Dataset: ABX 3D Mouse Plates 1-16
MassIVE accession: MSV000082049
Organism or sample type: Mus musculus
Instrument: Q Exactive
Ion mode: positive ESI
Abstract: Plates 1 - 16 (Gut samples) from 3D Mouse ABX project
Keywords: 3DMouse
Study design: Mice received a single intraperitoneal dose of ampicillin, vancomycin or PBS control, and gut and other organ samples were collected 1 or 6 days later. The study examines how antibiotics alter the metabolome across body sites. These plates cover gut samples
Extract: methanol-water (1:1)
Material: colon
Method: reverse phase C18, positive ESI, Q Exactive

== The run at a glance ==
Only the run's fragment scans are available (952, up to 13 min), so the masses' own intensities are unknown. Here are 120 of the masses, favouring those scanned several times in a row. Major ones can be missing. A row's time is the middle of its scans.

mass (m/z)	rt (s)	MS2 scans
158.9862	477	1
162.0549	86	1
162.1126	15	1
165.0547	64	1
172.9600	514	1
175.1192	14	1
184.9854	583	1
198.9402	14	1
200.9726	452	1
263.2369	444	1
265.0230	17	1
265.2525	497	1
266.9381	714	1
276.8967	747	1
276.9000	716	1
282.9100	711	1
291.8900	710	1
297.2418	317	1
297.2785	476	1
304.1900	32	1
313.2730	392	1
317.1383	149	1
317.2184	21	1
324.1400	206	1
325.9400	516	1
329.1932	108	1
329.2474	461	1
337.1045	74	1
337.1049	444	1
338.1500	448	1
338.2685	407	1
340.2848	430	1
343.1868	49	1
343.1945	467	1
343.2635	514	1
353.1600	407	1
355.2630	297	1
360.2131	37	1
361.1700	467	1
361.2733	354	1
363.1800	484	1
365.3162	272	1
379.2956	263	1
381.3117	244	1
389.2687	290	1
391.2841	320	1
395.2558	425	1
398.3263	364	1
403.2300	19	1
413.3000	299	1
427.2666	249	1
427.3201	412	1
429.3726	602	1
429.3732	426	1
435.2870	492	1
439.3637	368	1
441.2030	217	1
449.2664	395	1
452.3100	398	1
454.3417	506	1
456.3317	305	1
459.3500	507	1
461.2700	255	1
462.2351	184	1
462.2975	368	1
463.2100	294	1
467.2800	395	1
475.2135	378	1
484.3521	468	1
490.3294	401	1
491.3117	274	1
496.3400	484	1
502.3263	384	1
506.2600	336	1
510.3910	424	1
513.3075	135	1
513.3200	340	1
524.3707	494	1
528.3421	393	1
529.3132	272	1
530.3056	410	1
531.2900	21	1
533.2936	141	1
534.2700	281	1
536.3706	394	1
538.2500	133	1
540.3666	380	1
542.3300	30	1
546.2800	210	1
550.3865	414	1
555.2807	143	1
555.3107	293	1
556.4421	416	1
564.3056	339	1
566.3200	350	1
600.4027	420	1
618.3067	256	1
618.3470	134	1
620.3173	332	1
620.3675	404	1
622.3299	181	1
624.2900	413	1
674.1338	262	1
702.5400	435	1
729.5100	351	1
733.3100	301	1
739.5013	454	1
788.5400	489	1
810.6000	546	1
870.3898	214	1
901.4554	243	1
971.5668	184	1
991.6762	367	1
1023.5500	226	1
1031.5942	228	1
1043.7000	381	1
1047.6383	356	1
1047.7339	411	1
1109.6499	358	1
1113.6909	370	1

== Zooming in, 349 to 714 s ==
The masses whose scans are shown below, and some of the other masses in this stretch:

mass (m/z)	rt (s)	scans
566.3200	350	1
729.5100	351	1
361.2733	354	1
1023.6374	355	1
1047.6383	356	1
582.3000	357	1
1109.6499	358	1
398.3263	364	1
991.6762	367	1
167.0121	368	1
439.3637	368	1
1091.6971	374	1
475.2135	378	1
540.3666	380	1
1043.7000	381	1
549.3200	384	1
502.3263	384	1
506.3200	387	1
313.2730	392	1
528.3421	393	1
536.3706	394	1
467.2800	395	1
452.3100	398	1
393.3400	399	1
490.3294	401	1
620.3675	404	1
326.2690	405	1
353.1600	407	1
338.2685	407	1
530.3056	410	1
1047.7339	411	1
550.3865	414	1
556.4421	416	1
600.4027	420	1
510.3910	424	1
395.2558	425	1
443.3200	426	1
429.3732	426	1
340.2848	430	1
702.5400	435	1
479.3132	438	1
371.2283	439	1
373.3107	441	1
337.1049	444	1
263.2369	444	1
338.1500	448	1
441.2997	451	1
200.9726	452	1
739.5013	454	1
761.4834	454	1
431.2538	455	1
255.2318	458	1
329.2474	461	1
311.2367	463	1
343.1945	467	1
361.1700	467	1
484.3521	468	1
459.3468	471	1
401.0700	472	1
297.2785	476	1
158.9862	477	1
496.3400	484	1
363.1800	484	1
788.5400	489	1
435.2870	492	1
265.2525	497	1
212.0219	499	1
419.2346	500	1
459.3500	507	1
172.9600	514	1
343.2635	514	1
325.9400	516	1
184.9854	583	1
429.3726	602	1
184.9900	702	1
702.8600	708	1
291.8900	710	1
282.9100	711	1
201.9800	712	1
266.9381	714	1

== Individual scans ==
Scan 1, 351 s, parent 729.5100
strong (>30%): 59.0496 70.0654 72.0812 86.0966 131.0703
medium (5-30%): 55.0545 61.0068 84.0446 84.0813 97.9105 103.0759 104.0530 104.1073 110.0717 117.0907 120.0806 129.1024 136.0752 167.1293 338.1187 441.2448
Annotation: Small ions: 167.1293 C8H15N4+, 131.0703 C6H11O3+, 129.1024 C6H13N2O+, 120.0806 C8H10N+, 117.0907 C6H13O2+, 110.0717 C5H8N3+, 104.1073 C5H14NO+, 103.0759 C5H11O2+, 86.0966 C5H12N+, 84.0813 C5H10N+, 84.0446 C4H6NO+, 72.0812 C4H10N+, 70.0654 C4H8N+, 59.0496 C3H7O+, 55.0545 C4H7+. Formula: undetermined. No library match.

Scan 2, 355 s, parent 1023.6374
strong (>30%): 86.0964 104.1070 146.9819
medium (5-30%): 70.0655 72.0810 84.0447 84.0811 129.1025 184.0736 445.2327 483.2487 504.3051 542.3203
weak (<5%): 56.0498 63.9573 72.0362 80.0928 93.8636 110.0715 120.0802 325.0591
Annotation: Small ions: 129.1025 C6H13N2O+, 104.1070 C5H14NO+, 86.0964 C5H12N+, 84.0811 C5H10N+, 84.0447 C4H6NO+, 72.0810 C4H10N+, 70.0655 C4H8N+. Formula: undetermined. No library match.

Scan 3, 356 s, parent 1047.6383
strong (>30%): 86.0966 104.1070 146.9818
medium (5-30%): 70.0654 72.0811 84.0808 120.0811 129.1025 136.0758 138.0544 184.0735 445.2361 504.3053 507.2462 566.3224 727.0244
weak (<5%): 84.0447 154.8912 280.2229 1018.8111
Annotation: Small ions: 136.0758 C8H10NO+, 129.1025 C6H13N2O+, 120.0811 C8H10N+, 104.1070 C5H14NO+, 86.0966 C5H12N+, 84.0808 C5H10N+, 72.0811 C4H10N+, 70.0654 C4H8N+. Formula: undetermined. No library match.

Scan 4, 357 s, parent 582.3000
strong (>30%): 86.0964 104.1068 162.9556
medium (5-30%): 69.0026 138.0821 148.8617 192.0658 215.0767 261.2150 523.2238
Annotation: Small ions: 104.1068 C5H14NO+, 86.0964 C5H12N+. Formula: undetermined. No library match.

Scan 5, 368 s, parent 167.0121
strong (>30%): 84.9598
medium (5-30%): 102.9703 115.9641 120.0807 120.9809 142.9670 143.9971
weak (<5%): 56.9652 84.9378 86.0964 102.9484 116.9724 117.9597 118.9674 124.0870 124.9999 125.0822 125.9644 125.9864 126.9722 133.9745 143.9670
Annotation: Likely inorganic or metal-containing ion.

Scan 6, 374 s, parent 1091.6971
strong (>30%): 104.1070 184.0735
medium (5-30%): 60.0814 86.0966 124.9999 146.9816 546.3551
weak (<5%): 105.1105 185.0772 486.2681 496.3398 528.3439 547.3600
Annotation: Small ions: 104.1070 C5H14NO+, 86.0966 C5H12N+, 60.0814 C3H10N+. Formula: undetermined. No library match.

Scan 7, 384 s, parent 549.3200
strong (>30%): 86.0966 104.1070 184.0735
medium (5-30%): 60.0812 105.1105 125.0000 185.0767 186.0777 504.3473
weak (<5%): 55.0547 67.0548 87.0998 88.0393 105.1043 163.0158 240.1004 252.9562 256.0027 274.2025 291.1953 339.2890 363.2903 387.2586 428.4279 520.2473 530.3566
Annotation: Small ions: 104.1070 C5H14NO+, 86.0966 C5H12N+, 60.0812 C3H10N+. Formula: undetermined. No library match.

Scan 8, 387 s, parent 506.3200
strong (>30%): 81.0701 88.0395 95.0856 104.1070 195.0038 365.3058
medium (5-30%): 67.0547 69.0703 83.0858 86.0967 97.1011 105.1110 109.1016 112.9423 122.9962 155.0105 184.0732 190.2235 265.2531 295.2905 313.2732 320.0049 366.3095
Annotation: Small ions: 109.1016 C8H13+, 104.1070 C5H14NO+, 97.1011 C7H13+, 95.0856 C7H11+, 88.0395 C3H6NO2+, 86.0967 C5H12N+, 83.0858 C6H11+, 81.0701 C6H9+, 69.0703 C5H9+, 67.0547 C5H7+. Tentative formulas, best first: C25H45N3NaO6+, score 0.14. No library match.

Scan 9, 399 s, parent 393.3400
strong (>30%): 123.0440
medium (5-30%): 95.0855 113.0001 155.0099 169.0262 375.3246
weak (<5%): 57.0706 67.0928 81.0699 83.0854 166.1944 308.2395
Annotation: Small ions: 123.0440 C7H7O2+, 95.0855 C7H11+. Formula: undetermined. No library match.

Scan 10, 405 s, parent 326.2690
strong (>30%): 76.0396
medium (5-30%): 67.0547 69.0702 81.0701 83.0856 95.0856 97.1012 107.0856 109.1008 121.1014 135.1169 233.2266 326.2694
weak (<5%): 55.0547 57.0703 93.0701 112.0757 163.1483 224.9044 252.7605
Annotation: Probably FA 17:1 amide of glycine, C19H35NO3, as [M+H]+.
Peaks:
  55.0547: C4H7+
  67.0547: C5H7+
  69.0702: C5H9+
  76.0396: C2H6NO2+
  81.0701: C6H9+
  83.0856: C6H11+
  93.0701: C7H9+
  95.0856: C7H11+
  97.1012: C7H13+
  107.0856: C8H11+
  109.1008: C8H13+
  121.1014: C9H13+
  135.1169: C10H15+
  233.2266: C17H29+ loss of C2H7NO3
  326.2694: C19H36NO3+ precursor

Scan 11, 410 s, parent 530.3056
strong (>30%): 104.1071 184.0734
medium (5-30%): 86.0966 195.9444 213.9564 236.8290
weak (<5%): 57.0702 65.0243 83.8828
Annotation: Small ions: 104.1071 C5H14NO+, 86.0966 C5H12N+. Formula: undetermined. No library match.

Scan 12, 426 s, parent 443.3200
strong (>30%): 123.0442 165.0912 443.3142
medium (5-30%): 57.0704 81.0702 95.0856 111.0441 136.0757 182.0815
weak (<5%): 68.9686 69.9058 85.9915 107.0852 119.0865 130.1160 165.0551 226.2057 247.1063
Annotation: Small ions: 136.0757 C8H10NO+, 123.0442 C7H7O2+, 111.0441 C6H7O2+, 95.0856 C7H11+, 81.0702 C6H9+, 57.0704 C4H9+. Formula: undetermined. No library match.

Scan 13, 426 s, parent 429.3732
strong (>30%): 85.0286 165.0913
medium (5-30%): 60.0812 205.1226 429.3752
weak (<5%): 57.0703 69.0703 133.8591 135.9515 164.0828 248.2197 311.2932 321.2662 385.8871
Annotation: Composition C29H49O2+; not identified further. This scan alone may not settle the call.
Peaks:
  57.0703: C4H9+
  85.0286: C4H5O2+
  165.0913: C10H13O2+
  205.1226: C13H17O2+
  429.3752: C29H49O2+ precursor

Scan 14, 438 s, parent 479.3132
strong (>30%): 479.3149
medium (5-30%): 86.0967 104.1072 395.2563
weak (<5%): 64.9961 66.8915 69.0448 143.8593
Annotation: Small ions: 104.1072 C5H14NO+, 86.0967 C5H12N+, 69.0448 C3H5N2+. Formula: undetermined. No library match.

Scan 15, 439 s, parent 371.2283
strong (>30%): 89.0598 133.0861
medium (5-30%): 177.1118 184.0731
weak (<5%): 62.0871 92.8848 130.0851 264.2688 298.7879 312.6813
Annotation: [M+H]+ of C16H34O9; best candidate, uncertain: Octaethylene glycol, OCCOCCOCCOCCOCCOCCOCCOCCO.
Possible structures for C16H34O9 [M+H]+ (probability):
  0.52 Octaethylene glycol, OCCOCCOCCOCCOCCOCCOCCOCCO
  0.48 other
Peaks:
  89.0598: C4H9O2+
  133.0861: C6H13O3+
  177.1118: C8H17O4+

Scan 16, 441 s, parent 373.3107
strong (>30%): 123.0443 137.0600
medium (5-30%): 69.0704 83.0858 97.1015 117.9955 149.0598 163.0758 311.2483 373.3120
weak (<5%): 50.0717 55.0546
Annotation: Tentative composition C25H41O2+. This ion alone may not settle the call.
Peaks:
  55.0546: C4H7+
  69.0704: C5H9+
  83.0858: C6H11+
  97.1015: C7H13+
  123.0443: C7H7O2+
  137.0600: C8H9O2+
  149.0598: C9H9O2+
  163.0758: C10H11O2+
  373.3120: C25H41O2+ precursor

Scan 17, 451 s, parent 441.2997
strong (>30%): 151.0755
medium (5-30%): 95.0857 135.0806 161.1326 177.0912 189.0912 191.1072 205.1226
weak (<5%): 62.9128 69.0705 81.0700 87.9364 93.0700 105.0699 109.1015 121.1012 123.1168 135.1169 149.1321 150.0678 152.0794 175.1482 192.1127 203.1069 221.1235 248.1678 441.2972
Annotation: Tentatively 13'-carboxy-gamma-tocotrienol, CC(=CCCC(C)=CCCC1(C)CCc2cc(O)c(C)c(C)c2O1)CCC=C(C)C(=O)O or a related isomer (C28H40O4, [M+H]+).
Possible structures for C28H40O4 [M+H]+ (probability):
  0.41 13'-carboxy-gamma-tocotrienol, CC(=CCCC(C)=CCCC1(C)CCc2cc(O)c(C)c(C)c2O1)CCC=C(C)C(=O)O
  0.05 CC(=CCCC(C)=CCCC1(C)CCc2c(C)c(O)cc(C)c2O1)CCC=C(C)C(=O)O
  0.54 other
Peaks:
  81.0700: C6H9+
  93.0700: C7H9+
  95.0857: C7H11+
  121.1012: C9H13+
  123.1168: C9H15+
  135.0806: C9H11O+
  151.0755: C9H11O2+
  161.1326: C12H17+
  177.0912: C11H13O2+
  189.0912: C12H13O2+
  191.1072: C12H15O2+
  205.1226: C13H17O2+
  441.2972: C28H41O4+ precursor

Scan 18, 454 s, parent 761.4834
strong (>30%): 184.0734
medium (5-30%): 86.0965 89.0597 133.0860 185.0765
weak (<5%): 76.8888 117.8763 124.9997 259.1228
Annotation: Small ions: 133.0860 C6H13O3+, 89.0597 C4H9O2+, 86.0965 C5H12N+. Formula: undetermined. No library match.

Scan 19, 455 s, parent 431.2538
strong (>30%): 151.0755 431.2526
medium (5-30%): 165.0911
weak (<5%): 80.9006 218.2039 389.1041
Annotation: Composition C24H35N2O5+; not identified further.
Peaks:
  151.0755: C9H11O2+
  165.0911: C10H13O2+
  431.2526: C24H35N2O5+ precursor

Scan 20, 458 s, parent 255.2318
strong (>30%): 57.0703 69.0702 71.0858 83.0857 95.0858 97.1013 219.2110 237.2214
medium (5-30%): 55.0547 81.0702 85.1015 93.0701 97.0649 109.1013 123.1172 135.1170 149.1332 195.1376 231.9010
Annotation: Composition C16H31O2+; not identified further.
Peaks:
  55.0547: C4H7+
  57.0703: C4H9+
  69.0702: C5H9+
  71.0858: C5H11+
  81.0702: C6H9+
  83.0857: C6H11+
  85.1015: C6H13+
  93.0701: C7H9+
  95.0858: C7H11+
  97.0649: C6H9O+
  97.1013: C7H13+
  109.1013: C8H13+
  123.1172: C9H15+
  135.1170: C10H15+
  219.2110: C16H27+ loss of 2 H2O
  237.2214: C16H29O+ loss of H2O

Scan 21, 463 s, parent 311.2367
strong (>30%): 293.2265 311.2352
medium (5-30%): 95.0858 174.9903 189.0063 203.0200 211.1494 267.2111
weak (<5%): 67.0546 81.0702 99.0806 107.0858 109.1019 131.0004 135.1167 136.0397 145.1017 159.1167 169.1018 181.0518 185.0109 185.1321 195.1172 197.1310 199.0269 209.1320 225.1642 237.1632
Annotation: Precursor loses H2O to 293.2265. Small ions: 169.1018 C13H13+, 159.1167 C12H15+, 145.1017 C11H13+, 135.1167 C10H15+, 107.0858 C8H11+, 99.0806 C6H11O+, 95.0858 C7H11+, 81.0702 C6H9+, 67.0546 C5H7+. Formula: undetermined. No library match.

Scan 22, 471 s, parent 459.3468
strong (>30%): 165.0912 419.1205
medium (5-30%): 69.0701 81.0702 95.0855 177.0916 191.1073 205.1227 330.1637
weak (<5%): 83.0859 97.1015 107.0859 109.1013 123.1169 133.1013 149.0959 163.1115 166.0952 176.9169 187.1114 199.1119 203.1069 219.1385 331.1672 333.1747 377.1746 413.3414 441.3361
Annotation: Ion C29H47O4+, likely [M+H]+ of C29H46O4; structure open.
Possible structures for C29H46O4 [M+H]+ (probability):
  0.09 CC(=CCCC(C)CCCC(C)CCCC1(C)CCc2c(C)c(O)c(C)c(C)c2O1)C(=O)O (in silico)
  0.07 Cc1c(C)c2c(c(C=O)c1O)CCC(C)(C(=O)CCC(C)CCCC(C)CCCC(C)C)O2
  0.04 Cc1c(C)c2c(c(C)c1OCCCCC(=O)O)CCC(C)(C=CCC(C)CCCC(C)C)O2
  0.80 other
Peaks:
  69.0701: C5H9+
  81.0702: C6H9+
  95.0855: C7H11+
  97.1015: C7H13+
  109.1013: C8H13+
  149.0959: C10H13O+
  165.0912: C10H13O2+
  177.0916: C11H13O2+
  191.1073: C12H15O2+
  199.1119: C14H15O+
  203.1069: C13H15O2+
  205.1227: C13H17O2+
  441.3361: C29H45O3+ loss of H2O

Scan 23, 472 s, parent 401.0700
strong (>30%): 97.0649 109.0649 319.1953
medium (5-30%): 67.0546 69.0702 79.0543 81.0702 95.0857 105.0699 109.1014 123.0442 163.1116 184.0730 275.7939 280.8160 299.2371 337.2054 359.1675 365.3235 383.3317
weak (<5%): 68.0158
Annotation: Small ions: 163.1116 C11H15O+, 123.0442 C7H7O2+, 109.1014 C8H13+, 109.0649 C7H9O+, 105.0699 C8H9+, 97.0649 C6H9O+, 95.0857 C7H11+, 81.0702 C6H9+, 79.0543 C6H7+, 69.0702 C5H9+, 67.0546 C5H7+. Formula: undetermined. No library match.

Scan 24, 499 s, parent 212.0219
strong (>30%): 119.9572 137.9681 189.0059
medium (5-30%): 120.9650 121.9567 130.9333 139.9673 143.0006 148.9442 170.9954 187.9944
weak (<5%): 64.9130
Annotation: Likely inorganic or metal-containing ion.

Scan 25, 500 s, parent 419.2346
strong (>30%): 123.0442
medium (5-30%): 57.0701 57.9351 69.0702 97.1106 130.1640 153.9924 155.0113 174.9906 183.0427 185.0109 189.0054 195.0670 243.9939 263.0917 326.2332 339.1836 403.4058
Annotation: Composition C24H36O4P+; not identified further. This scan alone may not settle the call.

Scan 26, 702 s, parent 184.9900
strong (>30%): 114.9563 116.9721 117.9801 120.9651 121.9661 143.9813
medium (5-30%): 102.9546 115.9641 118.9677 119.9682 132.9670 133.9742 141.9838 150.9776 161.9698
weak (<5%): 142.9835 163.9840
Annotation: Likely inorganic or metal-containing ion.

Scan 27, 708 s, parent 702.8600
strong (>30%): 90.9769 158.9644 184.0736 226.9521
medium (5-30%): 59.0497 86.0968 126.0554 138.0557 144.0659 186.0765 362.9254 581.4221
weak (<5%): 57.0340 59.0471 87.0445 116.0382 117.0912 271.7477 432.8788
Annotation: Small ions: 144.0659 C6H10NO3+, 126.0554 C6H8NO2+, 86.0968 C5H12N+, 59.0497 C3H7O+. Formula: undetermined. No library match.

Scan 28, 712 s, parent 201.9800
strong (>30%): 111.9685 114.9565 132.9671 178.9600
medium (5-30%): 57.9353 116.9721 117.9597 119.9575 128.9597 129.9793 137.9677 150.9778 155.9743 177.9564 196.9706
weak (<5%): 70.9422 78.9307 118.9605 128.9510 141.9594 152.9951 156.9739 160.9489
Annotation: Likely inorganic or metal-containing ion.

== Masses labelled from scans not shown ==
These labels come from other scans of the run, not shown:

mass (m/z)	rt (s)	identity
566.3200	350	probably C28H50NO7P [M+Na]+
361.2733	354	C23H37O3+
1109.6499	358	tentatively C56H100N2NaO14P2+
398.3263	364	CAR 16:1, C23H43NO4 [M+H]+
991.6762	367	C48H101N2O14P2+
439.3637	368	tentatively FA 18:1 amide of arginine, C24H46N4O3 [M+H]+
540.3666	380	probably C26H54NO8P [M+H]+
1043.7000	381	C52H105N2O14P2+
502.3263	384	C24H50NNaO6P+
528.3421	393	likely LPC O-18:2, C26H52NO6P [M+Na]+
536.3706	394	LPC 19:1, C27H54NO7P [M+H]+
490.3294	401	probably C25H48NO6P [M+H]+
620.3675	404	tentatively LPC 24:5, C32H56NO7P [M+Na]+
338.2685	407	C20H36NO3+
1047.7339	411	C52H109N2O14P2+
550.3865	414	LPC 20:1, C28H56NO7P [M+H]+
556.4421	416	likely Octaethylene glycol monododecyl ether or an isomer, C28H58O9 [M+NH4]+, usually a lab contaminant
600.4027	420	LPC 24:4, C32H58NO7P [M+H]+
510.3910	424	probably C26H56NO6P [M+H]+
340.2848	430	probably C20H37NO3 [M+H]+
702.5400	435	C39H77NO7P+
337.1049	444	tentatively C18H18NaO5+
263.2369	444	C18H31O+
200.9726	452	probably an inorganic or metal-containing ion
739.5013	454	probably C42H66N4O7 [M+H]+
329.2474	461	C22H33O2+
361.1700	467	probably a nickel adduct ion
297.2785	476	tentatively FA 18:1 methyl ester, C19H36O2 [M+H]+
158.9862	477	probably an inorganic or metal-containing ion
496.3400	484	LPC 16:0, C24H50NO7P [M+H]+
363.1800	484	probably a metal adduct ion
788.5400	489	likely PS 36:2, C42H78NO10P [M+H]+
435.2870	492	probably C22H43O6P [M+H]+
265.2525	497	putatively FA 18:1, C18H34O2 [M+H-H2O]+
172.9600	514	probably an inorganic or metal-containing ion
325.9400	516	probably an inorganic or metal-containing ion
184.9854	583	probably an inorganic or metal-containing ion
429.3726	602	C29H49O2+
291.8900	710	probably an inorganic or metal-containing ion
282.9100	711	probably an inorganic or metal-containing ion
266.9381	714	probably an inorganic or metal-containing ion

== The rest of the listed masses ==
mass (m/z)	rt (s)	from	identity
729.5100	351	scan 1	unknown
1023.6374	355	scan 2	unknown
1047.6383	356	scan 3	unknown
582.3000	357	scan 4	unknown
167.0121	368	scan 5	probably an inorganic or metal-containing ion
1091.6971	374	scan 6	unknown
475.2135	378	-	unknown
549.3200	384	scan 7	unknown
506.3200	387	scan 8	unknown
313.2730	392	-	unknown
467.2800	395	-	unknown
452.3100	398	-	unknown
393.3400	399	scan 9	unknown
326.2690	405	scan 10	likely FA 17:1 amide of glycine, C19H35NO3 [M+H]+
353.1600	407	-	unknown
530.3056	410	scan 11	unknown
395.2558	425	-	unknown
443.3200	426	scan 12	unknown
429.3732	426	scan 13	probably C29H49O2+
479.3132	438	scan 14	unknown
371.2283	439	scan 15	tentatively Octaethylene glycol, C16H34O9 [M+H]+, usually a lab contaminant
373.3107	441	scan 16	tentatively C25H41O2+
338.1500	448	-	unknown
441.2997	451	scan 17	tentatively 13'-carboxy-gamma-tocotrienol or an isomer, C28H40O4 [M+H]+
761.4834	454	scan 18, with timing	probably [M+Na]+ of the molecule that gives 739.5013 (C42H66N4O7)
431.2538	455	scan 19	C24H35N2O5+
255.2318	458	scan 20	C16H31O2+
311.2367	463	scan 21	unknown
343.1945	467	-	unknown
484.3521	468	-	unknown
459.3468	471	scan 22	probably C29H46O4 [M+H]+
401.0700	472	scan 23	unknown
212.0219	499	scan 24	probably an inorganic or metal-containing ion
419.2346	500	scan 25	probably C24H36O4P+
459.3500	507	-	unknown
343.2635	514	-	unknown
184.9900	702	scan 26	probably an inorganic or metal-containing ion
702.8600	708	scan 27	unknown
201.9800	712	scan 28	probably an inorganic or metal-containing ion

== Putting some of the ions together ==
- At 454 s, 2 masses probably come from one molecule, C42H66N4O7: 739.5013 [M+H]+ and 761.4834 [M+Na]+.